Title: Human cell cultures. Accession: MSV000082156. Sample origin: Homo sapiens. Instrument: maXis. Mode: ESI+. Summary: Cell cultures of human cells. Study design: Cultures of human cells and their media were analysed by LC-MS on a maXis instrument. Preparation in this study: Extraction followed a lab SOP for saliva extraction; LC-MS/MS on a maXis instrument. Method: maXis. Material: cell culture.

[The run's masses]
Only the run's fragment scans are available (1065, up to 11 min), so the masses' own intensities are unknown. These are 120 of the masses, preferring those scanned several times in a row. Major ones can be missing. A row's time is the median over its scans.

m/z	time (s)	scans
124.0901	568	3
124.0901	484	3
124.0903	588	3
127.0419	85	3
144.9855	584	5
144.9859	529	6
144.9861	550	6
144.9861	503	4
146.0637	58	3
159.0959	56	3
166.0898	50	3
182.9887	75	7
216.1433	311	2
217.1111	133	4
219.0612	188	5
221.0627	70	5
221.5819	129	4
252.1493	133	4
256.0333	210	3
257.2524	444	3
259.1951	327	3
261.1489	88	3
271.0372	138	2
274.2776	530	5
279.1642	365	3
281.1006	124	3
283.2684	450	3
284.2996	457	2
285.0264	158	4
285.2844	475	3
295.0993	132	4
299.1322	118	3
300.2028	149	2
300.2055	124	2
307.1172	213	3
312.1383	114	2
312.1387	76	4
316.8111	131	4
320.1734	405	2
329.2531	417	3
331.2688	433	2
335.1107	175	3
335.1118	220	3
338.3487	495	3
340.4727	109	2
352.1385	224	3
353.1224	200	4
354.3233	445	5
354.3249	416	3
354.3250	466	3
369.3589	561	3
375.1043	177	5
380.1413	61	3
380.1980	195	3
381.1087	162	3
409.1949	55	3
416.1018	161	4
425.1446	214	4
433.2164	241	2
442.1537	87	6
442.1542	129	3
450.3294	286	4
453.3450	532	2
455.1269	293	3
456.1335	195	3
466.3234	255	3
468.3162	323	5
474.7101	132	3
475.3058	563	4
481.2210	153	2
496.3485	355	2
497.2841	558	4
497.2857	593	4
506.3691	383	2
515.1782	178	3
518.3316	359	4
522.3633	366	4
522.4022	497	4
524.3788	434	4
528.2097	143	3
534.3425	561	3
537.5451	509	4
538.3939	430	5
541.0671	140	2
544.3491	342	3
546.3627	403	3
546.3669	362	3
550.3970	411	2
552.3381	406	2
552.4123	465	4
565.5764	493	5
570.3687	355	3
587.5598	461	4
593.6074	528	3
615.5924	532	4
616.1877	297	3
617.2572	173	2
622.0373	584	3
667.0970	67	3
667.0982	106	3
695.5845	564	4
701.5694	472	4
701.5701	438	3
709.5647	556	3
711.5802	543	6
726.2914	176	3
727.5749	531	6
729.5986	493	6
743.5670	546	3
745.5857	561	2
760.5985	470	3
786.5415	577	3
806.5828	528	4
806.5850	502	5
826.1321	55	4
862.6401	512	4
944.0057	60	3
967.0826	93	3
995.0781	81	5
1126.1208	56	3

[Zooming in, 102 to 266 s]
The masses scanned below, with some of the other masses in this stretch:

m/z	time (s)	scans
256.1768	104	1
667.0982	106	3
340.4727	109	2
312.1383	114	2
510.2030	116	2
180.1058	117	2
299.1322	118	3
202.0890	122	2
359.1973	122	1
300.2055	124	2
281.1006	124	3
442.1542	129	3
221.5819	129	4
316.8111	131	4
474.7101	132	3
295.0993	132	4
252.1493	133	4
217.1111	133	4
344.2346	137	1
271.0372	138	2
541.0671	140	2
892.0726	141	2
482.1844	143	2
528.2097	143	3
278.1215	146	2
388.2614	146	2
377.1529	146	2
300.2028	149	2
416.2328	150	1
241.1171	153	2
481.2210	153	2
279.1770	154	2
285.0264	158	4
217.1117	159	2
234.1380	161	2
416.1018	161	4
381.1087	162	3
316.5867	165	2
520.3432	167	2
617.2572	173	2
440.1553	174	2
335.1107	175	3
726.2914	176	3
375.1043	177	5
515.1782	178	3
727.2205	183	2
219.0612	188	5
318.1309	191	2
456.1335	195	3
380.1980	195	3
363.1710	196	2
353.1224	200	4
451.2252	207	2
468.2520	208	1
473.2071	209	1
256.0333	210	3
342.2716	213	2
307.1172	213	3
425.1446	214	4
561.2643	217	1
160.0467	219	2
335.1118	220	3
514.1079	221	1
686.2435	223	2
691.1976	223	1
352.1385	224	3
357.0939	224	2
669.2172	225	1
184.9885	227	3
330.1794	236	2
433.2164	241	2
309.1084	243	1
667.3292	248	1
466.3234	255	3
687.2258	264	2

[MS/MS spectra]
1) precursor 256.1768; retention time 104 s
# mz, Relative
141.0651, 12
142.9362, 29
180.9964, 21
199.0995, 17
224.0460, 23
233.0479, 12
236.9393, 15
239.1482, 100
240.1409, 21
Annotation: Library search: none. Ranked ion formulas (unconfirmed): C14H26NOS+ 0.34. Precursor loses NH3 to 239.1482.

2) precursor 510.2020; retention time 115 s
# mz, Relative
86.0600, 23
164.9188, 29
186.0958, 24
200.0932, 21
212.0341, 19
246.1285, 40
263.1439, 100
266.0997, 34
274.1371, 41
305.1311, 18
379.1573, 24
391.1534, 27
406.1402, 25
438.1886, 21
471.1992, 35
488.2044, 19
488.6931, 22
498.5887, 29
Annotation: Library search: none. No formula scored well. Precursor loses C12H20O10 to 186.0958. Low-mass fragments fit 86.0600 C4H8NO+.

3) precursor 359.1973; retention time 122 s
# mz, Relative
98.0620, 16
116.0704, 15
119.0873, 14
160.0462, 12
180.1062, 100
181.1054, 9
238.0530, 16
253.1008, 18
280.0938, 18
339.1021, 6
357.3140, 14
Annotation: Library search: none. No formula scored well. Low-mass fragments fit 116.0704 C5H10NO2+, 98.0620 C5H8NO+.

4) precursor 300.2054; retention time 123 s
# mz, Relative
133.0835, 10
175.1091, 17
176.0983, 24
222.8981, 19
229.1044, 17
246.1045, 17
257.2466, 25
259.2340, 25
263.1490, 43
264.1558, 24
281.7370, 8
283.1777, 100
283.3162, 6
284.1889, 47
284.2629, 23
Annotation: Tentative composition C12H30NO7+. A better scan would help confirm this. Some main peaks are unassigned, so the spectrum may be mixed.

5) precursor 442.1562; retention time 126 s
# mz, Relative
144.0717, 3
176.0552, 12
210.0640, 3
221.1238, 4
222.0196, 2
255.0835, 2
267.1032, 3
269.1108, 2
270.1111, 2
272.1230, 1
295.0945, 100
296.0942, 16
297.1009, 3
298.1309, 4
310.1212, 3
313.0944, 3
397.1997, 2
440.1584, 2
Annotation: [M+H]+ of C19H19N7O6: folic acid, Nc1nc(=O)c2nc(CNc3ccc(C(=O)NC(CCC(=O)O)C(=O)O)cc3)cnc2[nH]1. Estimated probability 0.97. Class: Carboxylic acids and derivatives.
Chance of each structure for C19H19N7O6 [M+H]+: folic acid, Nc1nc(=O)c2nc(CNc3ccc(C(=O)NC(CCC(=O)O)C(=O)O)cc3)cnc2[nH]1: 97% | none of these: 3%

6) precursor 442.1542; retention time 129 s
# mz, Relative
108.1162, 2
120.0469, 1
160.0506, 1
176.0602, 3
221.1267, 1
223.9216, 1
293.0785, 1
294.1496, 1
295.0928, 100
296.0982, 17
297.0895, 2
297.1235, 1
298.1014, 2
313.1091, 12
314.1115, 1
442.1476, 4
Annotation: [M+H]+ of C19H19N7O6: folic acid, Nc1nc(=O)c2nc(CNc3ccc(C(=O)NC(CCC(=O)O)C(=O)O)cc3)cnc2[nH]1. Estimated probability 1.00. Class: Carboxylic acids and derivatives.
Chance of each structure for C19H19N7O6 [M+H]+: folic acid, Nc1nc(=O)c2nc(CNc3ccc(C(=O)NC(CCC(=O)O)C(=O)O)cc3)cnc2[nH]1: 100% | none of these: 0%

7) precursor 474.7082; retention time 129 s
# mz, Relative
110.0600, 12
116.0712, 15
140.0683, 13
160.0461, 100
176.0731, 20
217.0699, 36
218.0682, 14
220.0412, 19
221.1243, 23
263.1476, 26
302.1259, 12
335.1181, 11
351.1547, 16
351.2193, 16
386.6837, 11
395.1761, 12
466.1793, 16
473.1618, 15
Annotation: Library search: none. No formula scored well. Low-mass fragments fit 116.0712 C5H10NO2+.

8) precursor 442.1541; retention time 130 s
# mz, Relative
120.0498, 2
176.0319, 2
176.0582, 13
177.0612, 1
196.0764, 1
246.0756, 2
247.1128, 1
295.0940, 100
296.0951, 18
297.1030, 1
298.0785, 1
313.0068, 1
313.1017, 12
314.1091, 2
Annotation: [M+H]+ of C19H19N7O6: folic acid, Nc1nc(=O)c2nc(CNc3ccc(C(=O)NC(CCC(=O)O)C(=O)O)cc3)cnc2[nH]1. Estimated probability 1.00. Class: Carboxylic acids and derivatives.
Chance of each structure for C19H19N7O6 [M+H]+: folic acid, Nc1nc(=O)c2nc(CNc3ccc(C(=O)NC(CCC(=O)O)C(=O)O)cc3)cnc2[nH]1: 100% | none of these: 0%
Peaks: 176.0582 C7H6N5O+ (*Cc1cnc2[nH]c(N)nc(=O)c2n1)

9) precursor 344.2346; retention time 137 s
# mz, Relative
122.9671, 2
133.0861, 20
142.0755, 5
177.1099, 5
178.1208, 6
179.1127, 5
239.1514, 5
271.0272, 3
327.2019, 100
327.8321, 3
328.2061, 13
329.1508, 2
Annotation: [M+NH4]+ of C14H30O8: heptaethylene glycol, OCCOCCOCCOCCOCCOCCOCCO. Estimated probability 0.94. Class: Organooxygen compounds.
Chance of each structure for C14H30O8 [M+NH4]+: heptaethylene glycol, OCCOCCOCCOCCOCCOCCOCCO: 94% | none of these: 6%
Peaks: 133.0861 C6H13O3+ (*CCOCCOCCO) | 239.1514 C10H23O6+ (*OCCOCCOCCOCCOCCO) | 327.2019 C14H31O8+ loss of NH3

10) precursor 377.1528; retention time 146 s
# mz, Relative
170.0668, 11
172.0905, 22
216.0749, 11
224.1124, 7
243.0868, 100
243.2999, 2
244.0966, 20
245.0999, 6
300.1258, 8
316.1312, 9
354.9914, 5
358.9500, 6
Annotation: [M+H]+ of C17H20N4O6: Riboflavin, Cc1cc2nc3c(=O)[nH]c(=O)nc-3n(CC(O)C(O)C(O)CO)c2cc1C. Estimated probability 0.91. Class: Pteridines and derivatives.
Chance of each structure for C17H20N4O6 [M+H]+: Riboflavin, Cc1cc2nc3c(=O)[nH]c(=O)nc-3n(CC(O)C(O)C(O)CO)c2cc1C: 91% | none of these: 9%
Peaks: 170.0668 C4H12NO6+ | 316.1312 C16H18N3O4+ loss of CH3NO2

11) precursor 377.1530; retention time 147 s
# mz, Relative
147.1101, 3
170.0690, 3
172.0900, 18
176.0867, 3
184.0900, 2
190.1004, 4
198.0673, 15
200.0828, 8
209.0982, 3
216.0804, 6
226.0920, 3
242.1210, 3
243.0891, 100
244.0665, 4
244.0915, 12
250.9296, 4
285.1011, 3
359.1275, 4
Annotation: [M+H]+ of C17H20N4O6: Riboflavin, Cc1cc2nc3c(=O)[nH]c(=O)nc-3n(CC(O)C(O)C(O)CO)c2cc1C. Estimated probability 0.92. Class: Pteridines and derivatives.
Chance of each structure for C17H20N4O6 [M+H]+: Riboflavin, Cc1cc2nc3c(=O)[nH]c(=O)nc-3n(CC(O)C(O)C(O)CO)c2cc1C: 92% | none of these: 8%
Peaks: 198.0673 C11H8N3O+ | 200.0828 C11H10N3O+ | 216.0804 C16H10N+

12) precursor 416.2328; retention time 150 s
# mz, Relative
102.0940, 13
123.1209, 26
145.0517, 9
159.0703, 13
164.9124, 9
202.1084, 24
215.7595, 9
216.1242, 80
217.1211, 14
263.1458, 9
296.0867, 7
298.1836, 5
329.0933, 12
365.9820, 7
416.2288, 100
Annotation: Likely formula C20H33NO8 ([M+H]+, ion C20H34NO8+). Estimated probability 0.94.
Chance of each structure for C20H33NO8 [M+H]+: COC(=O)CCC(=O)OCCN1C(C)(C)CC(OC(=O)CCC(=O)O)CC1(C)C (in silico): 17% | none of these: 83%
Peaks: 145.0517 C6H9O4+ | 202.1084 C9H16NO4+ | 216.1242 C10H18NO4+ | 217.1211 C14H17O2+ | 298.1836 C19H24NO2+ | 416.2288 precursor

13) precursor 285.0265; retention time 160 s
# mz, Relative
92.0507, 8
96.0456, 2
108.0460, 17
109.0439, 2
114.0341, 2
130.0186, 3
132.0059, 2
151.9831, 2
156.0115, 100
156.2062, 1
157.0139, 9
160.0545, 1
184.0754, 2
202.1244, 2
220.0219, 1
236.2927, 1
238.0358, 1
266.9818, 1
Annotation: [M+H]+ of C10H9ClN4O2S: Sulfachloropyridazine, Nc1ccc(S(=O)(=O)Nc2ccc(Cl)nn2)cc1. Estimated probability 0.90. Class: Benzene and substituted derivatives.
Chance of each structure for C10H9ClN4O2S [M+H]+: Sulfachloropyridazine, Nc1ccc(S(=O)(=O)Nc2ccc(Cl)nn2)cc1: 90% | Sulfaclozine, Nc1ccc(S(=O)(=O)Nc2cncc(Cl)n2)cc1: 4% | none of these: 6%
Peaks: 92.0507 C6H6N+ (*c1ccc(N)cc1) | 108.0460 C6H6NO+ | 156.0115 C6H6NO2S+ (*S(=O)(=O)c1ccc(N)cc1)

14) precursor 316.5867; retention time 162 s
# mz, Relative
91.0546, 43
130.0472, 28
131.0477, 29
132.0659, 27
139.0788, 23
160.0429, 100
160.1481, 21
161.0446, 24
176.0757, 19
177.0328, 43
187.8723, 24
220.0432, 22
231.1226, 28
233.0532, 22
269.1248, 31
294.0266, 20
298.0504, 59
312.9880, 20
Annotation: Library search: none. No formula scored well.

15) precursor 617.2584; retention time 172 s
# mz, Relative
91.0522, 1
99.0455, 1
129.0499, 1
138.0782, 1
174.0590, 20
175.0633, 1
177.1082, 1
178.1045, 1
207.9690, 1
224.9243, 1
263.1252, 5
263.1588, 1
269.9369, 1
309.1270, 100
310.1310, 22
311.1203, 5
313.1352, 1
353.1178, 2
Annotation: Ion formula C30H41N4O6S2+; adduct and structure open. Estimated probability 0.96. Class: Carboxylic acids and derivatives.
Peaks: 174.0590 C7H12NO2S+

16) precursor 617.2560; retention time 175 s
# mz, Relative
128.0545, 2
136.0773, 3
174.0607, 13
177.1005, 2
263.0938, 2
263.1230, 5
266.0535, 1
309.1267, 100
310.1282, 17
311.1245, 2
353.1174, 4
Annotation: Ion formula C30H41N4O6S2+; adduct and structure open. Estimated probability 0.96. Class: Carboxylic acids and derivatives.
Peaks: 174.0607 C7H12NO2S+

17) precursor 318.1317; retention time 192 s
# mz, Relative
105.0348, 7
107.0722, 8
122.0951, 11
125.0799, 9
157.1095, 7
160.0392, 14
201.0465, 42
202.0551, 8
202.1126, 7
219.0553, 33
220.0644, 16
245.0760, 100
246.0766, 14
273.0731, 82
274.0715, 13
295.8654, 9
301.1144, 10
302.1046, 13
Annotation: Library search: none. No formula scored well. Precursor loses C2H7N to 273.0731.

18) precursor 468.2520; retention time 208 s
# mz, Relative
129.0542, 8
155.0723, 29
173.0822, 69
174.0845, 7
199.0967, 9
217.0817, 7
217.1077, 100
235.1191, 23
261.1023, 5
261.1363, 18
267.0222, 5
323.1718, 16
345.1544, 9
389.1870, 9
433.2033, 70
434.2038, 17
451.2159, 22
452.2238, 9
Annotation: Likely formula C20H34O11 ([M+NH4]+, ion C20H38NO11+). Estimated probability 0.92. Class: Carboxylic acids and derivatives.
Chance of each structure for C20H34O11 [M+NH4]+: O=C(O)CCCCC(=O)OCCOCCOCCOCCOC(=O)CCCCC(=O)O: 7% | O=C(CCCCC(=O)OCCOCCOC(=O)CCCCC(=O)OCCO)OCCO (in silico): 5% | none of these: 88%
Peaks: 129.0542 C6H9O3+ | 155.0723 C8H11O3+ | 173.0822 C8H13O4+ | 199.0967 C10H15O4+ | 217.1077 C10H17O5+ | 235.1191 C10H19O6+ | 261.1363 C12H21O6+ | 323.1718 C14H27O8+ | 451.2159 C20H35O11+ loss of NH3

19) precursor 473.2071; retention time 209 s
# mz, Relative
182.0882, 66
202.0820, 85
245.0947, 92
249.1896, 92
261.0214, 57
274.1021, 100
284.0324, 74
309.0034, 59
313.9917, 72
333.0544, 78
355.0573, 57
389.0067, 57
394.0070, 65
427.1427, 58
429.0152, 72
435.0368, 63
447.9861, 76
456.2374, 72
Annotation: Appears at about the same time as scan 18, and the two masses fit one molecule, C20H34O11, as [M+NH4]+ there and [M+Na]+ here. That would make the ion C20H34NaO11+.

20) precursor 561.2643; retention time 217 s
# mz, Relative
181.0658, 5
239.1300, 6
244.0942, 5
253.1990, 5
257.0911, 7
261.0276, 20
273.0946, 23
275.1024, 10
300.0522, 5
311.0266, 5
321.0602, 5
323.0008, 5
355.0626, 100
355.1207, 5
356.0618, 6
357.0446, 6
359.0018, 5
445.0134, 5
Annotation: Level 4: C33H34F2N2O4 | [M+H]+.
Peaks: 239.1300 C13H19O4+ | 244.0942 C15H12F2N+

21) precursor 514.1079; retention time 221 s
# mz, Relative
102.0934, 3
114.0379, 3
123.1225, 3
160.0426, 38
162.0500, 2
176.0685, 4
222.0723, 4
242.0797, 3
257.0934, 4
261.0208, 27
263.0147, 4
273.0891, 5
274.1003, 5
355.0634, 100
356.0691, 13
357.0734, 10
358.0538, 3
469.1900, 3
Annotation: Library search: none. Ranked ion formulas (unconfirmed): C21H24NO12S+ 0.14.

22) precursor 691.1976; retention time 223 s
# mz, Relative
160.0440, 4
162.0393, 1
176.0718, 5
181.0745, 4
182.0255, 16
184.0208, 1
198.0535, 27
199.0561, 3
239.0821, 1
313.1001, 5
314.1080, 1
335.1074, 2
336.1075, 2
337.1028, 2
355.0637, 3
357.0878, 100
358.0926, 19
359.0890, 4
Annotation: Ion formula C32H36N4NaO8S2+; adduct and structure open. Estimated probability 0.99. Class: Peptidomimetics.
Peaks: 176.0718 C10H10NO2+

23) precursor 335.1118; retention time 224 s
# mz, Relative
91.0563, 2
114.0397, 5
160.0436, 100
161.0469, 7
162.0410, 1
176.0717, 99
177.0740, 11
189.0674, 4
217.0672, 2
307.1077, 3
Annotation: [M+H]+ of C16H18N2O4S; a weak lead is Penicillin G, CC1(C)SC2C(NC(=O)Cc3ccccc3)C(=O)N2C1C(=O)O or something close to it. Estimated probability 0.64.
Chance of each structure for C16H18N2O4S [M+H]+: Penicillin G, CC1(C)SC2C(NC(=O)Cc3ccccc3)C(=O)N2C1C(=O)O: 11% | none of these: 89%
Peaks: 160.0436 C6H10NO2S+ | 176.0717 C10H10NO2+ | 189.0674 C10H9N2O2+

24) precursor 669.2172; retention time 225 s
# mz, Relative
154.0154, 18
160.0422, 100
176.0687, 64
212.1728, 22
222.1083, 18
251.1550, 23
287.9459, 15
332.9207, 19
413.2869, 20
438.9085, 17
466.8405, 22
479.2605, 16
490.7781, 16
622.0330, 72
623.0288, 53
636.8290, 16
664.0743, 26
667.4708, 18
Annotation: Appears at about the same time as scan 23, and the two masses fit one molecule, C16H18N2O4S, as [M+H]+ there and [2M+H]+ here. The ion is then C32H37N4O8S2+.

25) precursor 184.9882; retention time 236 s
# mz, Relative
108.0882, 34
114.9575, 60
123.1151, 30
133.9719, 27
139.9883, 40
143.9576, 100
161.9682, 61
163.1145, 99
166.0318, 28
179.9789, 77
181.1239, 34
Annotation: Likely inorganic or metal-containing ion. A better scan would help confirm this. Estimated probability 0.71.

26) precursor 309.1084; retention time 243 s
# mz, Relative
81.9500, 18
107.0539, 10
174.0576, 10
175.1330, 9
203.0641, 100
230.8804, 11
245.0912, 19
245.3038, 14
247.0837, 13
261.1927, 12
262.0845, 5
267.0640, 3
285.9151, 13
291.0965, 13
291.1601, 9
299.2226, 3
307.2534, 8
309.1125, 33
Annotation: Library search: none. No formula scored well. Precursor loses H2O to 291.0965, CH2O2 + H2O to 245.0912.

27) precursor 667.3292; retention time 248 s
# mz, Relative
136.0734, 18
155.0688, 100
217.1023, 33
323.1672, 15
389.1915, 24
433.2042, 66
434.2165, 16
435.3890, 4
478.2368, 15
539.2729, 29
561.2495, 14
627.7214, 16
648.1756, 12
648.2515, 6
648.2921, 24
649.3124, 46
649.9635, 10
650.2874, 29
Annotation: Tentative composition C30H51O16+. A better scan would help confirm this.

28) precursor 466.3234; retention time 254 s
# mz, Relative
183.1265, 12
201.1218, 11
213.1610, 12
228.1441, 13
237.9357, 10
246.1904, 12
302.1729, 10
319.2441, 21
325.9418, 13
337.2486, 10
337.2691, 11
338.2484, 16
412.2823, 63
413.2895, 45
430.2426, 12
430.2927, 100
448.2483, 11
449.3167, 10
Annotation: [M+H]+ of C26H43NO6; a weak lead is glycocholic acid, CC(CCC(=O)NCC(=O)O)C1CCC2C3C(O)CC4CC(O)CCC4(C)C3CC(O)C12C or something close to it. Estimated probability 0.61. Class: Steroids and steroid derivatives.
Peaks: 319.2441 C24H31+ | 338.2484 C23H32NO+ | 413.2895 C23H41O6+ loss of C3H3N | 430.2927 C26H40NO4+ loss of 2 H2O

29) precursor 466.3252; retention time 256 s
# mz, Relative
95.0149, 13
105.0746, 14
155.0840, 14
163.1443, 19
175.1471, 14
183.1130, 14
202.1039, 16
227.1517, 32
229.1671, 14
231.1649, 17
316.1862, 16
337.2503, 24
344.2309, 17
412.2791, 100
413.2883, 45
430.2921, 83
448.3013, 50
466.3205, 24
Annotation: Likely formula C26H43NO6 ([M+H]+, ion C26H44NO6+). A better scan would help confirm this. Estimated probability 0.79.
Peaks: 95.0149 C5H3O2+ | 175.1471 C13H19+ | 337.2503 C24H33O+ | 413.2883 C23H41O6+ loss of C3H3N | 430.2921 C26H40NO4+ loss of 2 H2O | 466.3205 precursor

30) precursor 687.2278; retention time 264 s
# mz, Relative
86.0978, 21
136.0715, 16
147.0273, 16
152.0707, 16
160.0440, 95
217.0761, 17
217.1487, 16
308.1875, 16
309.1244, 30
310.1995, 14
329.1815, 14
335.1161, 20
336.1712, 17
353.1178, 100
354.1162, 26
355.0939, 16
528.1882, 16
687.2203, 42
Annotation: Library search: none. No formula scored well. Low-mass fragments fit 86.0978 C5H12N+.

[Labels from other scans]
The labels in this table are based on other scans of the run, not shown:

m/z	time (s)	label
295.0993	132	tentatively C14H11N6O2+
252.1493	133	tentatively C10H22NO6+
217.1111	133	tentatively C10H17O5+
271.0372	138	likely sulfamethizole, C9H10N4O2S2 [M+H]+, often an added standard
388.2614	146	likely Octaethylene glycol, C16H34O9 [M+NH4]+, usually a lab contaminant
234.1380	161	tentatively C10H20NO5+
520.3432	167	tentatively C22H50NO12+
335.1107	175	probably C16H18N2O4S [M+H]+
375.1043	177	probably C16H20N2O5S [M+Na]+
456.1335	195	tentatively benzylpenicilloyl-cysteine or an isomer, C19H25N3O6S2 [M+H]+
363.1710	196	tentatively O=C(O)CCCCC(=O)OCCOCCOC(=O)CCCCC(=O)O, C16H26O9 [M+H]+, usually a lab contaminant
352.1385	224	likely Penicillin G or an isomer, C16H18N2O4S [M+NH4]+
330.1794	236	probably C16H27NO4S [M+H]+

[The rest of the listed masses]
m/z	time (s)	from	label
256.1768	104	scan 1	not assigned
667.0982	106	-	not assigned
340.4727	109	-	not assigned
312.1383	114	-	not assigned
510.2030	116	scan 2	not assigned
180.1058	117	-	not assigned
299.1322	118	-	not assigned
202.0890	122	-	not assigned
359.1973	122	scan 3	not assigned
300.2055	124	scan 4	tentatively C12H30NO7+ (the spectrum may be mixed)
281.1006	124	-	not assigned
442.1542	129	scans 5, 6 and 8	folic acid, C19H19N7O6 [M+H]+
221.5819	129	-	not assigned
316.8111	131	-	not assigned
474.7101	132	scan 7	not assigned
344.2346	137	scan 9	heptaethylene glycol, C14H30O8 [M+NH4]+, usually a lab contaminant
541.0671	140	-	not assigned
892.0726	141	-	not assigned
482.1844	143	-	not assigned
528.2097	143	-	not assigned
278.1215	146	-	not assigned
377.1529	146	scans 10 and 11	Riboflavin, C17H20N4O6 [M+H]+
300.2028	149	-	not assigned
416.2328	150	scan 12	probably C20H33NO8 [M+H]+
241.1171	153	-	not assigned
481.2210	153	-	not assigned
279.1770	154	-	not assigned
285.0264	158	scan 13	Sulfachloropyridazine, C10H9ClN4O2S [M+H]+, often an added standard
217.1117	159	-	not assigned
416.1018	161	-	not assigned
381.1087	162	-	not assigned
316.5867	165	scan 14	not assigned
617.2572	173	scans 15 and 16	C30H41N4O6S2+
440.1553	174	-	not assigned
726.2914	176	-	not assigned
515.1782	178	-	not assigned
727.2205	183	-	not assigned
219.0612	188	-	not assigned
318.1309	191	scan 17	not assigned
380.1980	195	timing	probably [M+NH4]+ of the molecule that gives 363.1710 (tentatively O=C(O)CCCCC(=O)OCCOCCOC(=O)CCCCC(=O)O), usually a lab contaminant
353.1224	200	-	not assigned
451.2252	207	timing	probably [M+H]+ of the molecule that gives 468.2520 (C20H34O11)
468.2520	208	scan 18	probably C20H34O11 [M+NH4]+
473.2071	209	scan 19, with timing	probably [M+Na]+ of the molecule that gives 468.2520 (C20H34O11)
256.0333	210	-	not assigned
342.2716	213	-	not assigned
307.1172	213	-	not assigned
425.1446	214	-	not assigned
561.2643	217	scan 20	probably C33H34F2N2O4 [M+H]+
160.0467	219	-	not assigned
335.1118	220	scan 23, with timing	probably [M+H]+ of the molecule that gives 352.1385 (likely Penicillin G or an isomer)
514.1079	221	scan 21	not assigned
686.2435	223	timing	probably [2M+NH4]+ of the molecule that gives 352.1385 (likely Penicillin G or an isomer)
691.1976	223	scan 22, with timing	probably [2M+Na]+ of the molecule that gives 352.1385 (likely Penicillin G or an isomer)
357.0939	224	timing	probably [M+Na]+ of the molecule that gives 352.1385 (likely Penicillin G or an isomer)
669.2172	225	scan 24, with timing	probably [2M+H]+ of the molecule that gives 352.1385 (likely Penicillin G or an isomer)
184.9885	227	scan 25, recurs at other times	probably an inorganic or metal-containing ion (perhaps background, or a peak's tail)
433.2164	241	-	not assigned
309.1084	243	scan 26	not assigned
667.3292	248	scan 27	tentatively C30H51O16+
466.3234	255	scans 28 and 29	tentatively glycocholic acid or an isomer, C26H43NO6 [M+H]+
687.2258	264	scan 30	not assigned

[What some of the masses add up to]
- At 196 s, 2 masses probably come from one molecule, tentatively O=C(O)CCCCC(=O)OCCOCCOC(=O)CCCCC(=O)O (C16H26O9), usually a lab contaminant: 363.1710 [M+H]+ and 380.1980 [M+NH4]+.
- At 208 s, 3 masses probably come from one molecule, C20H34O11: 468.2520 [M+NH4]+, 451.2252 [M+H]+ and 473.2071 [M+Na]+.
- At 224 s, 6 masses probably come from one molecule, likely Penicillin G or an isomer (C16H18N2O4S): 352.1385 [M+NH4]+, 335.1118 [M+H]+, 357.0939 [M+Na]+, 669.2172 [2M+H]+, 691.1976 [2M+Na]+ and 686.2435 [2M+NH4]+.